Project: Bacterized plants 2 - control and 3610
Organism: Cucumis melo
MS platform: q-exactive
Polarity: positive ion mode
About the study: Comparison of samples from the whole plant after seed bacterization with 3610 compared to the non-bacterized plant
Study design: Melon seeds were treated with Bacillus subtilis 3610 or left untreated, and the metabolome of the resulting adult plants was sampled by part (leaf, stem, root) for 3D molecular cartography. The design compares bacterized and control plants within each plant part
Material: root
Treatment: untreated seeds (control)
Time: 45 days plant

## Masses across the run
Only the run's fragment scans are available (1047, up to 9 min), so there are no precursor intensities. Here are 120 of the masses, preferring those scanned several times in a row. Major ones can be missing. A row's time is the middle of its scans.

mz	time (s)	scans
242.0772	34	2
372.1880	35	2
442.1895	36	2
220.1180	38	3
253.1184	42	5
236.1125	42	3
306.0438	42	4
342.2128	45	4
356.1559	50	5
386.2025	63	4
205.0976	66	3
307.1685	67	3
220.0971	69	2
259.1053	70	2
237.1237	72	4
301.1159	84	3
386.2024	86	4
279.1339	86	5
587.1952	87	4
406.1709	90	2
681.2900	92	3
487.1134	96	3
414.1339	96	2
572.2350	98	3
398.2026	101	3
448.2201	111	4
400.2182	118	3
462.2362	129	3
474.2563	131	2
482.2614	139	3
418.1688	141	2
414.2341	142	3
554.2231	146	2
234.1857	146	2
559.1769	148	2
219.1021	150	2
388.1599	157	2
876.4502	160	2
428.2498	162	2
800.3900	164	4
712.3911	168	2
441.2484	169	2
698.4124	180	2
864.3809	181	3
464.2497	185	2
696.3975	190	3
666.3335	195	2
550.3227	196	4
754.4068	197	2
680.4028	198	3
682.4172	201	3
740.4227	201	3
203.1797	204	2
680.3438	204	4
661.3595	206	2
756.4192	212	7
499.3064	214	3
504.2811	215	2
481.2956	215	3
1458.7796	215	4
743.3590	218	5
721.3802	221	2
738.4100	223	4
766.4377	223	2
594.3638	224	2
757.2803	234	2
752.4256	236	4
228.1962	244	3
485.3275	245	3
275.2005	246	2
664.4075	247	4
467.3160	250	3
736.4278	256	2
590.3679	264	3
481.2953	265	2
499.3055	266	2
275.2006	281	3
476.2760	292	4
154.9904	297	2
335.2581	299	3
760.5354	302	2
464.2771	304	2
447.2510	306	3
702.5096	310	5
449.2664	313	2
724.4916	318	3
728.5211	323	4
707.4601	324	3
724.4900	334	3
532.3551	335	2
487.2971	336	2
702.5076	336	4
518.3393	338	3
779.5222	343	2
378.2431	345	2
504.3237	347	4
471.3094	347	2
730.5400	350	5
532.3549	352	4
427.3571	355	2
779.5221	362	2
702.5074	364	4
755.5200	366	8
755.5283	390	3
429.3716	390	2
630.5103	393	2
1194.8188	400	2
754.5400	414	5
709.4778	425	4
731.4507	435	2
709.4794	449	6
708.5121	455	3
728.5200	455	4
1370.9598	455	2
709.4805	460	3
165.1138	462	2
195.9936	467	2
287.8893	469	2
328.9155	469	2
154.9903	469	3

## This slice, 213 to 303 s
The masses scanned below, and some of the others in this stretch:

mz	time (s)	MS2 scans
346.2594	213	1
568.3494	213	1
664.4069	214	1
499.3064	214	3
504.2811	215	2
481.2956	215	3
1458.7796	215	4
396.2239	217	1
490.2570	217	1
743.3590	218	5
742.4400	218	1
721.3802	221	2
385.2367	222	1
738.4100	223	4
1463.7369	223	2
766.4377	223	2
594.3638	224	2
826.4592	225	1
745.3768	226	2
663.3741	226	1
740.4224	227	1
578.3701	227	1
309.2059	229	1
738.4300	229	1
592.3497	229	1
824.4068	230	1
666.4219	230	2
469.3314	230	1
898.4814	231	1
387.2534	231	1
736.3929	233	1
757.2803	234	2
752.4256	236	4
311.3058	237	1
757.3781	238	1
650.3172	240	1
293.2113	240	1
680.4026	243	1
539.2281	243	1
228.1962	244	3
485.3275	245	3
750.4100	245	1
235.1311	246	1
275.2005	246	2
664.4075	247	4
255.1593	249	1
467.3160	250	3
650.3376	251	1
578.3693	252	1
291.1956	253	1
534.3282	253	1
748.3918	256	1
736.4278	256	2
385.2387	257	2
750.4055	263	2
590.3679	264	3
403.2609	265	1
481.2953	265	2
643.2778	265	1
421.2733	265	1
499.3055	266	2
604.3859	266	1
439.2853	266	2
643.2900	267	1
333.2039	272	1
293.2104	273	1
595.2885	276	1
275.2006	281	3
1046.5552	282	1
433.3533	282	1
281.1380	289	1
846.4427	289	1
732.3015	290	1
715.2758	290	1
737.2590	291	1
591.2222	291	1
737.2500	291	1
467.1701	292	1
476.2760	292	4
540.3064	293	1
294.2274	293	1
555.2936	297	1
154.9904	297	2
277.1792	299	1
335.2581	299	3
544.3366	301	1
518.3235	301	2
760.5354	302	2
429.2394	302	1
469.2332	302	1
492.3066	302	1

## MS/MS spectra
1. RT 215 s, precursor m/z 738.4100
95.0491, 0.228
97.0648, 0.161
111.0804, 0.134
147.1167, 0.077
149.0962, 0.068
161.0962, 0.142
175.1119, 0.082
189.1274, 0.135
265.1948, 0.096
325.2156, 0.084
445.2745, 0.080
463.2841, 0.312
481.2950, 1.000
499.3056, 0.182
[M+NH4]+ of C38H56O13. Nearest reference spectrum Cucurbitacin B 2-O-beta-D-glucoside, C1(=O)C(OC2OC(CO)C(O)C(O)C2O)CC2C(=CCC3C2(C)C(=O)CC2(C)C(C(C)(O)C(=O)C=CC(C)(C)OC(C)=O)C(O)CC32C)C1(C)C; the fit is partial, so an isomer is as likely.
Peak assignments:
95.0491 C6H7O+
97.0648 C6H9O+
111.0804 C7H11O+
147.1167 C11H15+
149.0962 C10H13O+
161.0962 C11H13O+
175.1119 C12H15O+
189.1274 C13H17O+
265.1948 C20H25+
325.2156 C22H29O2+
481.2950 C30H41O5+

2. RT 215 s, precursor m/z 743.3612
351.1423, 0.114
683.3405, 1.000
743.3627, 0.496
Tentatively Cucurbitacin B 2-O-beta-D-glucoside, CC(=O)OC(C)(C)C=CC(=O)C(C)(O)C1C(O)CC2(C)C3CC=C4C(CC(OC5OC(CO)C(O)C(O)C5O)C(=O)C4(C)C)C3(C)C(=O)CC12C or a related isomer (C38H56O13, [M+Na]+). (p = 0.51).
Peak assignments:
683.3405 C36H52NaO11+
743.3627 C38H56NaO13+ (precursor)

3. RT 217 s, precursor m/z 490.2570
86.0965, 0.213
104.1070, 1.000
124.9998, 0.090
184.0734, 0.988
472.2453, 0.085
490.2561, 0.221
Formula candidates: C23H41NO8P+ 0.87. The first would be C23H40NO8P as [M+H]+. Under C23H41NO8P+: assigned ions: 472.2453 C23H39NO7P+, 184.0734 C5H15NO4P+, 124.9998 C2H6O4P+, 104.1070 C5H14NO+, 86.0965 C5H12N+.

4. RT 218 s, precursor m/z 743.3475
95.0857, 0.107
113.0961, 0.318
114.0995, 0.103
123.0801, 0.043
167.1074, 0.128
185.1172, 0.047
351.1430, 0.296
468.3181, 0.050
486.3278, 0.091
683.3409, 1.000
Low-mass fragments fit 167.1074 C10H15O2+, 113.0961 C7H13O+, 95.0857 C7H11+.

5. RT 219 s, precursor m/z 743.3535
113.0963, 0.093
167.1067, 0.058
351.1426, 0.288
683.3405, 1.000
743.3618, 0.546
Formula candidates: C40H52N2NaO10+ 0.11. Low-mass fragments fit 113.0963 C7H13O+.

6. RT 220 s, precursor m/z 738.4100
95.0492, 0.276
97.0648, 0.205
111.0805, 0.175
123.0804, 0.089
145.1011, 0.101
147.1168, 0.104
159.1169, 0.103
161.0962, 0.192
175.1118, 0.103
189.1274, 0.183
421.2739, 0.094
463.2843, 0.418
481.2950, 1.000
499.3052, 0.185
Level 2: Cucurbitacin B 2-O-beta-D-glucoside | C38H56O13 | [M+NH4]+ | CC(=O)OC(C)(C)C=CC(=O)C(C)(O)C1C(O)CC2(C)C3CC=C4C(CC(OC5OC(CO)C(O)C(O)C5O)C(=O)C4(C)C)C3(C)C(=O)CC12C No standard was run, so an isomer is possible.
Peak assignments:
95.0492 C6H7O+
97.0648 C6H9O+
111.0805 C7H11O+
123.0804 C8H11O+
145.1011 C11H13+
147.1168 C11H15+
159.1169 C12H15+
161.0962 C11H13O+
175.1118 C12H15O+
189.1274 C13H17O+
421.2739 C28H37O3+
481.2950 C30H41O5+

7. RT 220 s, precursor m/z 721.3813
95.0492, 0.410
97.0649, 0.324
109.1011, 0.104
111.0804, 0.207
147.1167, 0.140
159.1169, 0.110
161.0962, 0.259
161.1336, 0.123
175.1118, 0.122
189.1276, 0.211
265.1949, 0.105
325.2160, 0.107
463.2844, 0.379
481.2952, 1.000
[M+H]+, C38H56O13, C1(O)C(CO)OC(OC2CC3C(=CCC4C3(C)C(=O)CC3(C)C(C(C)(O)C(=O)C=CC(C)(C)OC(C)=O)C(O)CC43C)C(C)(C)C2=O)C(O)C1O, Cucurbitacin B 2-O-beta-D-glucoside [level 2] Stereochemistry is not determined.
Peak assignments:
95.0492 C6H7O+
97.0649 C6H9O+
109.1011 C8H13+
111.0804 C7H11O+
147.1167 C11H15+
159.1169 C12H15+
161.0962 C11H13O+
175.1118 C12H15O+
189.1276 C13H17O+
265.1949 C20H25+
325.2160 C22H29O2+
463.2844 C30H39O4+
481.2952 C30H41O5+

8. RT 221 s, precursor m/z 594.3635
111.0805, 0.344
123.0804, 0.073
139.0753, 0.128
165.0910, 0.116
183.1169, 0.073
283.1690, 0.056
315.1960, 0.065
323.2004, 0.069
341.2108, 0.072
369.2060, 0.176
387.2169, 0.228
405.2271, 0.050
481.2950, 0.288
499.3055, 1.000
Tentatively CC(=O)OC(C)(C)C=CC(=O)C(C)(O)C1C(O)CC2(C)C3C(O)C=C4C(CC(O)C(O)C4(C)C)C3(C)C(=O)CC12C or a related isomer (C32H48O9, [M+NH4]+). (p = 0.51). Likely class: Steroids and steroid derivatives.
Structure candidates for C32H48O9 [M+NH4]+, most likely first:
34% CC(=O)OC(C)(C)C=CC(=O)C(C)(O)C1C(O)CC2(C)C3C(O)C=C4C(CC(O)C(O)C4(C)C)C3(C)C(=O)CC12C
5% CC(=O)OC1C(C(C)(O)C(=O)C=CC(C)(C)O)C2(C)CC(=O)C3(C)C4CC(O)C(O)C(C)(C)C4=CCC3C2(C)C1O
4% CC(=O)OC(C)(C)C=CC(=O)C(C)(O)C1C(O)CC2(C)C3CC=C(C(C)C)C(CC(=O)CO)C3(CO)C(=O)CC12C
4% CC(=O)OC1C(O)C(C(C)(O)C(=O)C=CC(C)(C)O)C2(C)CC(=O)C3(C)C4CC(O)C(O)C(C)(C)C4=CCC3C12C
53% other
Peak assignments:
111.0805 C7H11O+
123.0804 C8H11O+
139.0753 C8H11O2+
165.0910 C10H13O2+
183.1169 C14H15+
283.1690 C19H23O2+
315.1960 C20H27O3+
323.2004 C22H27O2+
341.2108 C22H29O3+
387.2169 C23H31O5+
405.2271 C23H33O6+
481.2950 C30H41O5+
499.3055 C30H43O6+

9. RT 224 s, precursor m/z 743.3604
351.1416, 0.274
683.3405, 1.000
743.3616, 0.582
Likely Cucurbitacin B 2-O-beta-D-glucoside, CC(=O)OC(C)(C)C=CC(=O)C(C)(O)C1C(O)CC2(C)C3CC=C4C(CC(OC5OC(CO)C(O)C(O)C5O)C(=O)C4(C)C)C3(C)C(=O)CC12C or a close isomer (C38H56O13, [M+Na]+). (p = 0.87).
Structure candidates for C38H56O13 [M+Na]+, most likely first:
49% Cucurbitacin B 2-O-beta-D-glucoside, CC(=O)OC(C)(C)C=CC(=O)C(C)(O)C1C(O)CC2(C)C3CC=C4C(CC(OC5OC(CO)C(O)C(O)C5O)C(=O)C4(C)C)C3(C)C(=O)CC12C
5% CC(=O)OC(C)(C)C=CC(=O)C(C)(O)C1C(OC2OC(CO)C(O)C(O)C2O)CC2(C)C3CC=C4C(CC(O)C(=O)C4(C)C)C3(C)C(=O)CC12C
5% CC(=O)OC(C)(C)C=CC(=O)C(C)(O)C1C(O)CC2(C)C3CC=C4C(CC5OC6OC(CO)C(O)C(O)C6OC5(O)C4(C)C)C3(C)C(=O)CC12C
41% other
Peak assignments:
351.1416 C16H24NaO7+
683.3405 C36H52NaO11+
743.3616 C38H56NaO13+ (precursor)

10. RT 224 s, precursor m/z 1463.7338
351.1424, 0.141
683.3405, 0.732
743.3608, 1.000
Elutes with scan 6, and together they fit one molecule, C38H56O13, as [M+NH4]+ there and [2M+Na]+ here. The ion is then C76H112NaO26+.

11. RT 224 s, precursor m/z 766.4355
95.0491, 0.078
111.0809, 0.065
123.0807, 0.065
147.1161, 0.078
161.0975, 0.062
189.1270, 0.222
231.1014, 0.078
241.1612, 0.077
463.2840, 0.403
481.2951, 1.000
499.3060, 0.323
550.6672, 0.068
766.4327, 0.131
C40H64NO13+; most likely C40H60O13 as [M+NH4]+. No structure assigned. (p = 0.95).
Peak assignments:
95.0491 C6H7O+
111.0809 C7H11O+
123.0807 C8H11O+
147.1161 C11H15+
189.1270 C13H17O+
231.1014 C14H15O3+
481.2951 C30H41O5+
499.3060 C30H43O6+
766.4327 C40H64NO13+ (precursor)

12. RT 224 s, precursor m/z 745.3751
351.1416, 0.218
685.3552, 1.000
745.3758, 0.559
Likely Arvenin II, CC(=O)OC(C)(C)CCC(=O)C(C)(O)C1C(O)CC2(C)C3CC=C4C(CC(OC5OC(CO)C(O)C(O)C5O)C(=O)C4(C)C)C3(C)C(=O)CC12C or a close isomer (C38H58O13, [M+Na]+). (p = 0.79).
Structure candidates for C38H58O13 [M+Na]+, most likely first:
45% Arvenin II, CC(=O)OC(C)(C)CCC(=O)C(C)(O)C1C(O)CC2(C)C3CC=C4C(CC(OC5OC(CO)C(O)C(O)C5O)C(=O)C4(C)C)C3(C)C(=O)CC12C
55% other
Peak assignments:
351.1416 C16H24NaO7+
685.3552 C36H54NaO11+
745.3758 C38H58NaO13+ (precursor)

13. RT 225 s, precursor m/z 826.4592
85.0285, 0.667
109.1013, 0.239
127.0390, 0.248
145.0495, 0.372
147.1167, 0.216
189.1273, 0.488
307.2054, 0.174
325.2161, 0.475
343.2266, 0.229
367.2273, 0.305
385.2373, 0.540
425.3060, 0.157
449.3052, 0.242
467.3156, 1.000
C42H68NO15+; most likely C42H64O15 as [M+NH4]+. No structure assigned. (p = 0.87).
Peak assignments:
85.0285 C4H5O2+
109.1013 C8H13+
127.0390 C6H7O3+
145.0495 C6H9O4+
147.1167 C11H15+
189.1273 C13H17O+
307.2054 C22H27O+
325.2161 C22H29O2+
343.2266 C22H31O3+
367.2273 C24H31O3+
385.2373 C24H33O4+
425.3060 C28H41O3+
449.3052 C30H41O3+
467.3156 C30H43O4+

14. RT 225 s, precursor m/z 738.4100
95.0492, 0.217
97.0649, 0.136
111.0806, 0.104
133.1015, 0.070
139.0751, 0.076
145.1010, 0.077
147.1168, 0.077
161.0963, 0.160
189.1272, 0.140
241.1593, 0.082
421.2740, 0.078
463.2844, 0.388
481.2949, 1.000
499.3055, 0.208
Neutral formula C38H56O13 ([M+NH4]+); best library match Cucurbitacin B 2-O-beta-D-glucoside, SMILES CC(=O)OC(C)(C)C=CC(=O)C(C)(O)C1C(O)CC2(C)C3CC=C4C(CC(OC5OC(CO)C(O)C(O)C5O)C(=O)C4(C)C)C3(C)C(=O)CC12C. Regioisomers cannot be ruled out by MS2.
Peak assignments:
95.0492 C6H7O+
97.0649 C6H9O+
111.0806 C7H11O+
133.1015 C10H13+
139.0751 C8H11O2+
145.1010 C11H13+
147.1168 C11H15+
161.0963 C11H13O+
189.1272 C13H17O+
241.1593 C17H21O+
421.2740 C28H37O3+
481.2949 C30H41O5+

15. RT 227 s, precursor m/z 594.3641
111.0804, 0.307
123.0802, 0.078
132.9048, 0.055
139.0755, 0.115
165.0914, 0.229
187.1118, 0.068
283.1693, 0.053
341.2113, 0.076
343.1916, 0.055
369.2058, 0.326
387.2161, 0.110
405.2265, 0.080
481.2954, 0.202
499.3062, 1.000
Tentatively CC(=O)OC(C)(C)C=CC(=O)C(C)(O)C1C(O)CC2(C)C3C(O)C=C4C(CC(O)C(O)C4(C)C)C3(C)C(=O)CC12C or a related isomer (C32H48O9, [M+NH4]+). (p = 0.50). Likely class: Steroids and steroid derivatives.
Structure candidates for C32H48O9 [M+NH4]+, most likely first:
34% CC(=O)OC(C)(C)C=CC(=O)C(C)(O)C1C(O)CC2(C)C3C(O)C=C4C(CC(O)C(O)C4(C)C)C3(C)C(=O)CC12C
5% CC(=O)OC1C(C(C)(O)C(=O)C=CC(C)(C)O)C2(C)CC(=O)C3(C)C4CC(O)C(O)C(C)(C)C4=CCC3C2(C)C1O
4% CC(=O)OC(C)(C)C=CC(=O)C(C)(O)C1C(O)CC2(C)C3CC=C(C(C)C)C(CC(=O)CO)C3(CO)C(=O)CC12C
4% CC(=O)OC1C(O)C(C(C)(O)C(=O)C=CC(C)(C)O)C2(C)CC(=O)C3(C)C4CC(O)C(O)C(C)(C)C4=CCC3C12C
53% other
Peak assignments:
111.0804 C7H11O+
123.0802 C8H11O+
139.0755 C8H11O2+
165.0914 C10H13O2+
187.1118 C13H15O+
283.1693 C19H23O2+
341.2113 C22H29O3+
343.1916 C21H27O4+
387.2161 C23H31O5+
405.2265 C23H33O6+
481.2954 C30H41O5+
499.3062 C30H43O6+

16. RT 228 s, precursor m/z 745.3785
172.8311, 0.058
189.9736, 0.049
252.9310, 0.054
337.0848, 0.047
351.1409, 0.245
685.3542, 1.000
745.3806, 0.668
Ion formula C38H58NaO13+; adduct and structure open. (p = 0.93).
Structure candidates for C38H58O13 [M+Na]+, most likely first:
32% Arvenin II, CC(=O)OC(C)(C)CCC(=O)C(C)(O)C1C(O)CC2(C)C3CC=C4C(CC(OC5OC(CO)C(O)C(O)C5O)C(=O)C4(C)C)C3(C)C(=O)CC12C
3% CC(=O)OC1CC2(C)C3CC=C4C(CC(OC5OC(CO)C(O)C(O)C5O)C(=O)C4(C)C)C3(C)C(=O)CC2(C)C1C(C)(O)C(=O)CCC(C)(C)O (in silico)
3% CC(=O)OC(C)(C)CCC(=O)C(C)(O)C1C(OC2OC(CO)C(O)C(O)C2O)CC2(C)C3CC=C4C(CC(O)C(=O)C4(C)C)C3(C)C(=O)CC12C (in silico)
62% other
Peak assignments:
351.1409 C16H24NaO7+
685.3542 C36H54NaO11+
745.3806 C38H58NaO13+ (precursor)

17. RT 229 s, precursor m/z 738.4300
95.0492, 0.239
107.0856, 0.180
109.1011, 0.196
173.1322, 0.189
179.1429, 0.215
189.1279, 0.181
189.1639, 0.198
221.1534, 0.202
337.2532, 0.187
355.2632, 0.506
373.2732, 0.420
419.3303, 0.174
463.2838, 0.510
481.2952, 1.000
Low-mass fragments fit 173.1322 C13H17+, 109.1011 C8H13+, 107.0856 C8H11+, 95.0492 C6H7O+.

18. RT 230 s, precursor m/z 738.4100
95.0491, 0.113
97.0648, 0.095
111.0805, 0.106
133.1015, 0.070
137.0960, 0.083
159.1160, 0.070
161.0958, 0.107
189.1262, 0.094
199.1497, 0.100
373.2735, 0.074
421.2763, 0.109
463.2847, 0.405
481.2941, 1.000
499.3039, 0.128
Formula C38H56O13, ion [M+NH4]+. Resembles Cucurbitacin B 2-O-beta-D-glucoside (CC(=O)OC(C)(C)C=CC(=O)C(C)(O)C1C(O)CC2(C)C3CC=C4C(CC(OC5OC(CO)C(O)C(O)C5O)C(=O)C4(C)C)C3(C)C(=O)CC12C) but not peak for peak; possibly an isomer.
Peak assignments:
95.0491 C6H7O+
97.0648 C6H9O+
111.0805 C7H11O+
161.0958 C11H13O+
481.2941 C30H41O5+
499.3039 C30H43O6+

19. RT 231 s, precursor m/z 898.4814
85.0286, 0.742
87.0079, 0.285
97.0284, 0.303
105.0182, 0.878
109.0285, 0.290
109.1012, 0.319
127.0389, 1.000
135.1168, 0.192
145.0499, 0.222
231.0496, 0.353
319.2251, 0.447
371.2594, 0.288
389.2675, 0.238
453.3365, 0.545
C45H72NO17+; most likely C45H68O17 as [M+NH4]+. No structure assigned. (p = 0.82).
Peak assignments:
85.0286 C4H5O2+
87.0079 C3H3O3+
97.0284 C5H5O2+
105.0182 C3H5O4+
109.0285 C6H5O2+
109.1012 C8H13+
127.0389 C6H7O3+
135.1168 C10H15+
145.0499 C6H9O4+
231.0496 C9H11O7+
371.2594 C24H35O3+
389.2675 C24H37O4+
453.3365 C30H45O3+

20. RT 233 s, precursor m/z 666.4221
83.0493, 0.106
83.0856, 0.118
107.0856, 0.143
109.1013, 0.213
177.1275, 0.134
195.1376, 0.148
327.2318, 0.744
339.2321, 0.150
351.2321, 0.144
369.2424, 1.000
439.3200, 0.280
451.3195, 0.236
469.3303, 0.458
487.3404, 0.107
C36H60NO10+; most likely C36H56O10 as [M+NH4]+. No structure assigned. (p = 0.91).
Peak assignments:
83.0493 C5H7O+
83.0856 C6H11+
107.0856 C8H11+
109.1013 C8H13+
177.1275 C12H17O+
195.1376 C12H19O2+
327.2318 C22H31O2+
339.2321 C23H31O2+
351.2321 C24H31O2+
369.2424 C24H33O3+
439.3200 C29H43O3+
469.3303 C30H45O4+
487.3404 C30H47O5+

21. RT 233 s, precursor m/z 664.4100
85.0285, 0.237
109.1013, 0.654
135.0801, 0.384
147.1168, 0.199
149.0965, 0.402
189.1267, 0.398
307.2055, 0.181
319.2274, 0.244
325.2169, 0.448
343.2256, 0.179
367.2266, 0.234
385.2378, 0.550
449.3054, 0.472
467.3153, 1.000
C36H58NO10+; most likely C36H54O10 as [M+NH4]+. No structure assigned. (p = 0.90).
Structure candidates for C36H54O10 [M+NH4]+, most likely first:
12% CC(C)=CC1CC(C)(O)C2C(CC3(C)C4CC=C5C(CC(OC6OC(CO)C(O)C(O)C6O)C(=O)C5(C)C)C4(C)C(=O)CC23C)O1 (in silico)
88% other
Peak assignments:
85.0285 C4H5O2+
109.1013 C8H13+
135.0801 C9H11O+
147.1168 C11H15+
149.0965 C10H13O+
189.1267 C13H17O+
307.2055 C22H27O+
319.2274 C20H31O3+
325.2169 C22H29O2+
343.2256 C22H31O3+
367.2266 C24H31O3+
385.2378 C24H33O4+
467.3153 C30H43O4+

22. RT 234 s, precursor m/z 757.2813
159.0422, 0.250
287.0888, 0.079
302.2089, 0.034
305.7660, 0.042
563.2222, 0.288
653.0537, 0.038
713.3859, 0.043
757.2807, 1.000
Formula candidates: C40H46NaO13+ 0.14.

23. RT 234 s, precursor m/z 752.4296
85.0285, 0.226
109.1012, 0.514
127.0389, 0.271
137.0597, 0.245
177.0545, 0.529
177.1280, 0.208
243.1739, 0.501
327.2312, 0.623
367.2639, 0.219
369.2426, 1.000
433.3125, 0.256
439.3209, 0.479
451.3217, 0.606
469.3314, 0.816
Low-mass fragments fit 109.1012 C8H13+, 85.0285 C4H5O2+.

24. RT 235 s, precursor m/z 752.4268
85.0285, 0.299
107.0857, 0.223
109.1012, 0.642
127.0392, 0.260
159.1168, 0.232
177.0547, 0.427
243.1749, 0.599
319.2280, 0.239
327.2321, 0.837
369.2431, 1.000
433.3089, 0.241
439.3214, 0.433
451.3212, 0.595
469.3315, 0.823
Tentative composition C39H62NO13+. This ion alone may not settle the call. (p = 0.65).
Peak assignments:
85.0285 C4H5O2+
107.0857 C8H11+
109.1012 C8H13+
127.0392 C6H7O3+
159.1168 C12H15+
177.0547 C10H9O3+
243.1749 C17H23O+
319.2280 C20H31O3+
327.2321 C22H31O2+
369.2431 C24H33O3+
433.3089 C30H41O2+
439.3214 C29H43O3+
451.3212 C30H43O3+
469.3315 C30H45O4+

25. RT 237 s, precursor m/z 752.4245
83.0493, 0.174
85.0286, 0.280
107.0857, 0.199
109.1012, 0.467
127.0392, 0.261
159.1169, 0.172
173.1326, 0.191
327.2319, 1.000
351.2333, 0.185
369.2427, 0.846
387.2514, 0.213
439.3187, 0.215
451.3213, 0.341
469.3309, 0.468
Tentative composition C39H62NO13+. This scan alone may not settle the call. (p = 0.66).
Peak assignments:
83.0493 C5H7O+
85.0286 C4H5O2+
107.0857 C8H11+
109.1012 C8H13+
127.0392 C6H7O3+
159.1169 C12H15+
173.1326 C13H17+
327.2319 C22H31O2+
351.2333 C24H31O2+
369.2427 C24H33O3+
387.2514 C24H35O4+
439.3187 C29H43O3+
451.3213 C30H43O3+
469.3309 C30H45O4+

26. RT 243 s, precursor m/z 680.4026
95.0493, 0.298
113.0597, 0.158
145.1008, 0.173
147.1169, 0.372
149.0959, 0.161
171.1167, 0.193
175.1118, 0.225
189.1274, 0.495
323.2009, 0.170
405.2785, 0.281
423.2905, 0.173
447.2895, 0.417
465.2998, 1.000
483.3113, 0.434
C36H58NO11+; most likely C36H54O11 as [M+NH4]+. No structure assigned. (p = 0.91).
Peak assignments:
95.0493 C6H7O+
113.0597 C6H9O2+
145.1008 C11H13+
147.1169 C11H15+
149.0959 C10H13O+
171.1167 C13H15+
175.1118 C12H15O+
189.1274 C13H17O+
323.2009 C22H27O2+
423.2905 C28H39O3+
483.3113 C30H43O5+

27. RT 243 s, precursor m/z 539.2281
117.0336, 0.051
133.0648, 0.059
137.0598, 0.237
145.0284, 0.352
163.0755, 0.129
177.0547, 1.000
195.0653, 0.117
Likely Hanultarin, COc1cc(C=CC(=O)OCC(Cc2ccc(O)c(OC)c2)C(CO)Cc2ccc(O)c(OC)c2)ccc1O (C30H34O9, [M+H]+). (p = 0.75).
Structure candidates for C30H34O9 [M+H]+, most likely first:
75% Hanultarin, COc1cc(C=CC(=O)OCC(Cc2ccc(O)c(OC)c2)C(CO)Cc2ccc(O)c(OC)c2)ccc1O
25% other
Peak assignments:
117.0336 C8H5O+
133.0648 C9H9O+
137.0598 C8H9O2+
145.0284 C9H5O2+
163.0755 C10H11O2+
177.0547 C10H9O3+ feruloyl acylium
195.0653 C10H11O4+

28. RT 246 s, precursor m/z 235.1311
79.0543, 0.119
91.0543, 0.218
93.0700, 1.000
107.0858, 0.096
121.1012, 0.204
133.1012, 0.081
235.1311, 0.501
Tentative composition C12H20NaO3+. This spectrum alone may not be enough to confirm it. (p = 0.70).
Peak assignments:
79.0543 C6H7+
91.0543 C7H7+
93.0700 C7H9+
107.0858 C8H11+
121.1012 C9H13+
133.1012 C10H13+
235.1311 C12H20NaO3+ (precursor)

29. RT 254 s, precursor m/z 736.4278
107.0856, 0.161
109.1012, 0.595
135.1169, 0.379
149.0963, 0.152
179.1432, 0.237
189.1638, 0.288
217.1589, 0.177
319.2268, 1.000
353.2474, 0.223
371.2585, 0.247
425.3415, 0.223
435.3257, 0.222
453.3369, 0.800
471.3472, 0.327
C39H62NO12+; most likely C39H58O12 as [M+NH4]+. No structure assigned. (p = 0.87).
Peak assignments:
107.0856 C8H11+
109.1012 C8H13+
135.1169 C10H15+
149.0963 C10H13O+
179.1432 C12H19O+
189.1638 C14H21+
217.1589 C15H21O+
319.2268 C20H31O3+
353.2474 C24H33O2+
371.2585 C24H35O3+
425.3415 C29H45O2+
435.3257 C30H43O2+
453.3369 C30H45O3+
471.3472 C30H47O4+

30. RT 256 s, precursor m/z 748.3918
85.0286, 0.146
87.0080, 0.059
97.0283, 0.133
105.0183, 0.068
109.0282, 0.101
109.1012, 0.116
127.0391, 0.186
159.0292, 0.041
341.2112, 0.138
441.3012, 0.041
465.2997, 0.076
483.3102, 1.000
Formula candidates: C39H58NO13+ 0.53. Under C39H58NO13+: assigned product ions: 483.3102 C30H43O5+, 465.2997 C30H41O4+, 441.3012 C28H41O4+, 341.2112 C22H29O3+, 159.0292 C6H7O5+, 127.0391 C6H7O3+, 109.1012 C8H13+, 109.0282 C6H5O2+, 105.0183 C3H5O4+, 97.0283 C5H5O2+, 87.0080 C3H3O3+, 85.0286 C4H5O2+.

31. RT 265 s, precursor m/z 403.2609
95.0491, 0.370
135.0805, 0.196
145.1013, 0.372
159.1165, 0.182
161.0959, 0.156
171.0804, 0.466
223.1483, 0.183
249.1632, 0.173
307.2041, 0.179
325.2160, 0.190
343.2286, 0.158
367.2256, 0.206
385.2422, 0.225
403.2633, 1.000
Low-mass fragments fit 159.1165 C12H15+, 145.1013 C11H13+, 135.0805 C9H11O+.

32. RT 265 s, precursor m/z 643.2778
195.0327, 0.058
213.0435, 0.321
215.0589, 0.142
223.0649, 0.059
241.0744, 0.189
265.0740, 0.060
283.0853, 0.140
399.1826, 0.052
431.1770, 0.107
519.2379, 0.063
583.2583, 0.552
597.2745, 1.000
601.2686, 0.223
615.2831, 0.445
Losses from the precursor: CO to 615.2831, C2H2O to 601.2686, C2H4O2 to 583.2583.

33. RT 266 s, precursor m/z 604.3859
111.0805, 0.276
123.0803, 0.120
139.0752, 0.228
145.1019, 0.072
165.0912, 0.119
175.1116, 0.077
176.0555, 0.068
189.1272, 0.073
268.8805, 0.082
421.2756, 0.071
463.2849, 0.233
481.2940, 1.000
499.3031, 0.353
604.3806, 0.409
Ion formula C34H54NO8+; adduct and structure open.

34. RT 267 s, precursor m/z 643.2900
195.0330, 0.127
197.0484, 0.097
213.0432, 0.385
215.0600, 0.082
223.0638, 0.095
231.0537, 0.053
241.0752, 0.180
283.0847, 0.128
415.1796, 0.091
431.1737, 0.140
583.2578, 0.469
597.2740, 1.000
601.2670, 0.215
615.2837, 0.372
Formula candidates: C30H47N2O11S+ 0.11.

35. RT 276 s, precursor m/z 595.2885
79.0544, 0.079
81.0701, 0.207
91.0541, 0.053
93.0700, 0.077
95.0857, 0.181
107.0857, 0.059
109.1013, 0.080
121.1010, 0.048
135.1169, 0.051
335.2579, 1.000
Probably LPI 18:3, C27H47O12P, as [M+H]+. (p = 0.74).
Peak assignments:
79.0544 C6H7+
81.0701 C6H9+
91.0541 C7H7+
93.0700 C7H9+
95.0857 C7H11+
107.0857 C8H11+
109.1013 C8H13+
121.1010 C9H13+
135.1169 C10H15+
335.2579 C21H35O3+

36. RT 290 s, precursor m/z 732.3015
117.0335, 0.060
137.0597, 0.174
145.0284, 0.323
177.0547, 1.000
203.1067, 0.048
[M+NH4]+ of C40H42O12; best candidate, uncertain: COc1cc(C=CC(=O)OCC(Cc2ccc(O)c(OC)c2)C(COC(=O)C=Cc2ccc(O)c(OC)c2)Cc2ccc(O)c(OC)c2)ccc1O. (p = 0.65).
Structure candidates for C40H42O12 [M+NH4]+, most likely first:
65% COc1cc(C=CC(=O)OCC(Cc2ccc(O)c(OC)c2)C(COC(=O)C=Cc2ccc(O)c(OC)c2)Cc2ccc(O)c(OC)c2)ccc1O
7% COc1ccc(C=CC(=O)OCC(Cc2ccc(O)c(OC)c2)C(COC(=O)C=Cc2ccc(O)c(OC)c2)Cc2ccc(O)c(OC)c2)cc1O
28% other
Peak assignments:
117.0335 C8H5O+
137.0597 C8H9O2+
145.0284 C9H5O2+
177.0547 C10H9O3+
203.1067 C13H15O2+

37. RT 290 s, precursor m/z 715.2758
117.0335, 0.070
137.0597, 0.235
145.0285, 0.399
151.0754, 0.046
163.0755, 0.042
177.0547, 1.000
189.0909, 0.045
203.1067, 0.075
Elutes with scan 36, and the two masses fit one molecule, C40H42O12, as [M+NH4]+ there and [M+H]+ here. The ion is then C40H43O12+.
Peak assignments:
117.0335 C8H5O+
137.0597 C8H9O2+
145.0285 C9H5O2+
151.0754 C9H11O2+
163.0755 C10H11O2+
177.0547 C10H9O3+
189.0909 C12H13O2+
203.1067 C13H15O2+

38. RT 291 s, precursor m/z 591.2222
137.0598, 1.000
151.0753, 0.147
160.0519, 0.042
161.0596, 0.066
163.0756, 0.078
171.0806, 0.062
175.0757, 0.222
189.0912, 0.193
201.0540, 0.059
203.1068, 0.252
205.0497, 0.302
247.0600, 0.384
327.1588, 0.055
Formula candidates: C33H35O10+ 0.51; C26H40O13P+ 0.08. The first would be C33H34O10 as [M+H]+. Under C33H35O10+: peaks explained: 327.1588 C20H23O4+, 247.0600 C13H11O5+, 205.0497 C11H9O4+, 203.1068 C13H15O2+, 201.0540 C12H9O3+, 189.0912 C12H13O2+, 175.0757 C11H11O2+, 171.0806 C12H11O+, 163.0756 C10H11O2+, 161.0596 C10H9O2+, 151.0753 C9H11O2+, 137.0598 C8H9O2+.

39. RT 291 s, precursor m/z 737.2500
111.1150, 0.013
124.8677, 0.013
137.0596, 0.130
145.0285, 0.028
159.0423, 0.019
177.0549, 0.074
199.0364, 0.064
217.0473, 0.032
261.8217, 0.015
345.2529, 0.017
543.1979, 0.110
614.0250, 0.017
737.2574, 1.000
Formula candidates: C25H46N4O19P+ 0.25.

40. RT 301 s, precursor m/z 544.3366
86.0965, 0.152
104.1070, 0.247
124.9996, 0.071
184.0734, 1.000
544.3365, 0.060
Tentatively the lipid LPC 20:4 (C28H50NO7P, [M+H]+). (p = 0.61).
Peak assignments:
86.0965 C5H12N+
104.1070 C5H14NO+
124.9996 C2H6O4P+
184.0734 C5H15NO4P+
544.3365 C28H51NO7P+ (precursor)

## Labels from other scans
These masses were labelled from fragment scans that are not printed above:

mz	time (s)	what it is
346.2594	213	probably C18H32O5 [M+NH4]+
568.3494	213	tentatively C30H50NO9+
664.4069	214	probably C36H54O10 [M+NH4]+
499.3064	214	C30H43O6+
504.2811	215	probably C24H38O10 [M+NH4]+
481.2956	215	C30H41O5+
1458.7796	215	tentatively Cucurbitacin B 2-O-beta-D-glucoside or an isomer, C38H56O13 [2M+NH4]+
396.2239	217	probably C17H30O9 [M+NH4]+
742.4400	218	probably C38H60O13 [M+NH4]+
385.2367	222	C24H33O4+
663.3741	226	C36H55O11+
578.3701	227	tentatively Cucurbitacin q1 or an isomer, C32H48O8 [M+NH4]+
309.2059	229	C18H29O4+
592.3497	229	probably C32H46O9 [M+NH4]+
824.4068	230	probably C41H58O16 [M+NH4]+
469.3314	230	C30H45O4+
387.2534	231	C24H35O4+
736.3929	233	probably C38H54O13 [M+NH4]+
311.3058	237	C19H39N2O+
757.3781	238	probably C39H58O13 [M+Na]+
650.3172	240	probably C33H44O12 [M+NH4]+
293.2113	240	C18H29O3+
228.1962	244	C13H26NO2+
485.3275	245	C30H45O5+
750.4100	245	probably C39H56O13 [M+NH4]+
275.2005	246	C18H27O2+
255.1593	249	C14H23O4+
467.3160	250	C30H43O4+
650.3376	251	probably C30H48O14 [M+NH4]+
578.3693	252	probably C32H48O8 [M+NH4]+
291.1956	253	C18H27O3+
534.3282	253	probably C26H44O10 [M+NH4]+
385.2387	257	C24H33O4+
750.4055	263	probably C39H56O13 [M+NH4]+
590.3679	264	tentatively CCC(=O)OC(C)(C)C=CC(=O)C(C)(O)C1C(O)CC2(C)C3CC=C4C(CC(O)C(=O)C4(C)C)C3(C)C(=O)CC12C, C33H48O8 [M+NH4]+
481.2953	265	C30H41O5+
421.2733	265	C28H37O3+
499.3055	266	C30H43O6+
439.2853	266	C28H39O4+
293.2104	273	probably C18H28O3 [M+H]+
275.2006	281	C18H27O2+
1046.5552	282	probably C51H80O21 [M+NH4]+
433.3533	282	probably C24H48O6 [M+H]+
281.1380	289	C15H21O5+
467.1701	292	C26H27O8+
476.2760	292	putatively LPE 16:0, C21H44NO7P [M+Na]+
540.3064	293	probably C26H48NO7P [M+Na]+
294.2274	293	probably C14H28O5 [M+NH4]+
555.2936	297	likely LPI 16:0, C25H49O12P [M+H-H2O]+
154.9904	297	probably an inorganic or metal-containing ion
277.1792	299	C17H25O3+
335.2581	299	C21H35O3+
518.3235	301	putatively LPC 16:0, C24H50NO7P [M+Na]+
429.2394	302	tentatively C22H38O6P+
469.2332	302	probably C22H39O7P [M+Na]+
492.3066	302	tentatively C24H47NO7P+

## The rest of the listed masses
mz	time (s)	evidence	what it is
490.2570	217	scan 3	unknown
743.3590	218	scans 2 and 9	likely Cucurbitacin B 2-O-beta-D-glucoside or an isomer, C38H56O13 [M+Na]+
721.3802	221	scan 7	putatively Cucurbitacin B 2-O-beta-D-glucoside or an isomer, C38H56O13 [M+H]+
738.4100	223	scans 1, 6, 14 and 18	putatively Cucurbitacin B 2-O-beta-D-glucoside or an isomer, C38H56O13 [M+NH4]+
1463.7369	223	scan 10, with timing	probably [2M+Na]+ of the molecule that gives 721.3802 (putatively Cucurbitacin B 2-O-beta-D-glucoside or an isomer)
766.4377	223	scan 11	probably C40H60O13 [M+NH4]+
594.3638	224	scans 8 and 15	tentatively CC(=O)OC(C)(C)C=CC(=O)C(C)(O)C1C(O)CC2(C)C3C(O)C=C4C(CC(O)C(O)C4(C)C)C3(C)C(=O)CC12C or an isomer, C32H48O9 [M+NH4]+
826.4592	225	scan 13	probably C42H64O15 [M+NH4]+
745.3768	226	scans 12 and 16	likely Arvenin II or an isomer, C38H58O13 [M+Na]+
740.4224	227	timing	probably [M+NH4]+ of the molecule that gives 745.3768 (likely Arvenin II or an isomer)
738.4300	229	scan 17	unknown
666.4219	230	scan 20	probably C36H56O10 [M+NH4]+
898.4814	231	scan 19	probably C45H68O17 [M+NH4]+
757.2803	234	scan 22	unknown
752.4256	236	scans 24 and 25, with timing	probably [M+NH4]+ of the molecule that gives 757.3781 (C39H58O13)
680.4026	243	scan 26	probably C36H54O11 [M+NH4]+
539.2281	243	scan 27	likely Hanultarin, C30H34O9 [M+H]+
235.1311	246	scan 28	tentatively C12H20NaO3+
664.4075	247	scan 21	probably C36H54O10 [M+NH4]+
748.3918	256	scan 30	unknown
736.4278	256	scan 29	probably C39H58O12 [M+NH4]+
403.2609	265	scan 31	unknown
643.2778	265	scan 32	unknown
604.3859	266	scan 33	probably C34H54NO8+
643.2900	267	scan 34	unknown
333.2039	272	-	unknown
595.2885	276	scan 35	likely LPI 18:3, C27H47O12P [M+H]+
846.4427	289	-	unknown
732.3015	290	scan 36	tentatively COc1cc(C=CC(=O)OCC(Cc2ccc(O)c(OC)c2)C(COC(=O)C=Cc2ccc(O)c(OC)c2)Cc2ccc(O)c(OC)c2)ccc1O, C40H42O12 [M+NH4]+
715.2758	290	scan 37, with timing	probably [M+H]+ of the molecule that gives 732.3015 (C40H42O12)
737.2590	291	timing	probably [M+Na]+ of the molecule that gives 732.3015 (C40H42O12)
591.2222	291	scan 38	unknown
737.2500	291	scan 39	unknown
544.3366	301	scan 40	tentatively LPC 20:4, C28H50NO7P [M+H]+
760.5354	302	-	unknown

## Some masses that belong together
- At 221 s, 2 masses probably come from one molecule, putatively Cucurbitacin B 2-O-beta-D-glucoside or an isomer (C38H56O13): 721.3802 [M+H]+ and 1463.7369 [2M+Na]+.
- At 226 s, 2 masses probably come from one molecule, likely Arvenin II or an isomer (C38H58O13): 745.3768 [M+Na]+ and 740.4224 [M+NH4]+.
- At 238 s, 2 masses probably come from one molecule, C39H58O13: 757.3781 [M+Na]+ and 752.4256 [M+NH4]+.
- At 290 s, 3 masses probably come from one molecule, tentatively COc1cc(C=CC(=O)OCC(Cc2ccc(O)c(OC)c2)C(COC(=O)C=Cc2ccc(O)c(OC)c2)Cc2ccc(O)c(OC)c2)ccc1O (C40H42O12): 732.3015 [M+NH4]+, 715.2758 [M+H]+ and 737.2590 [M+Na]+.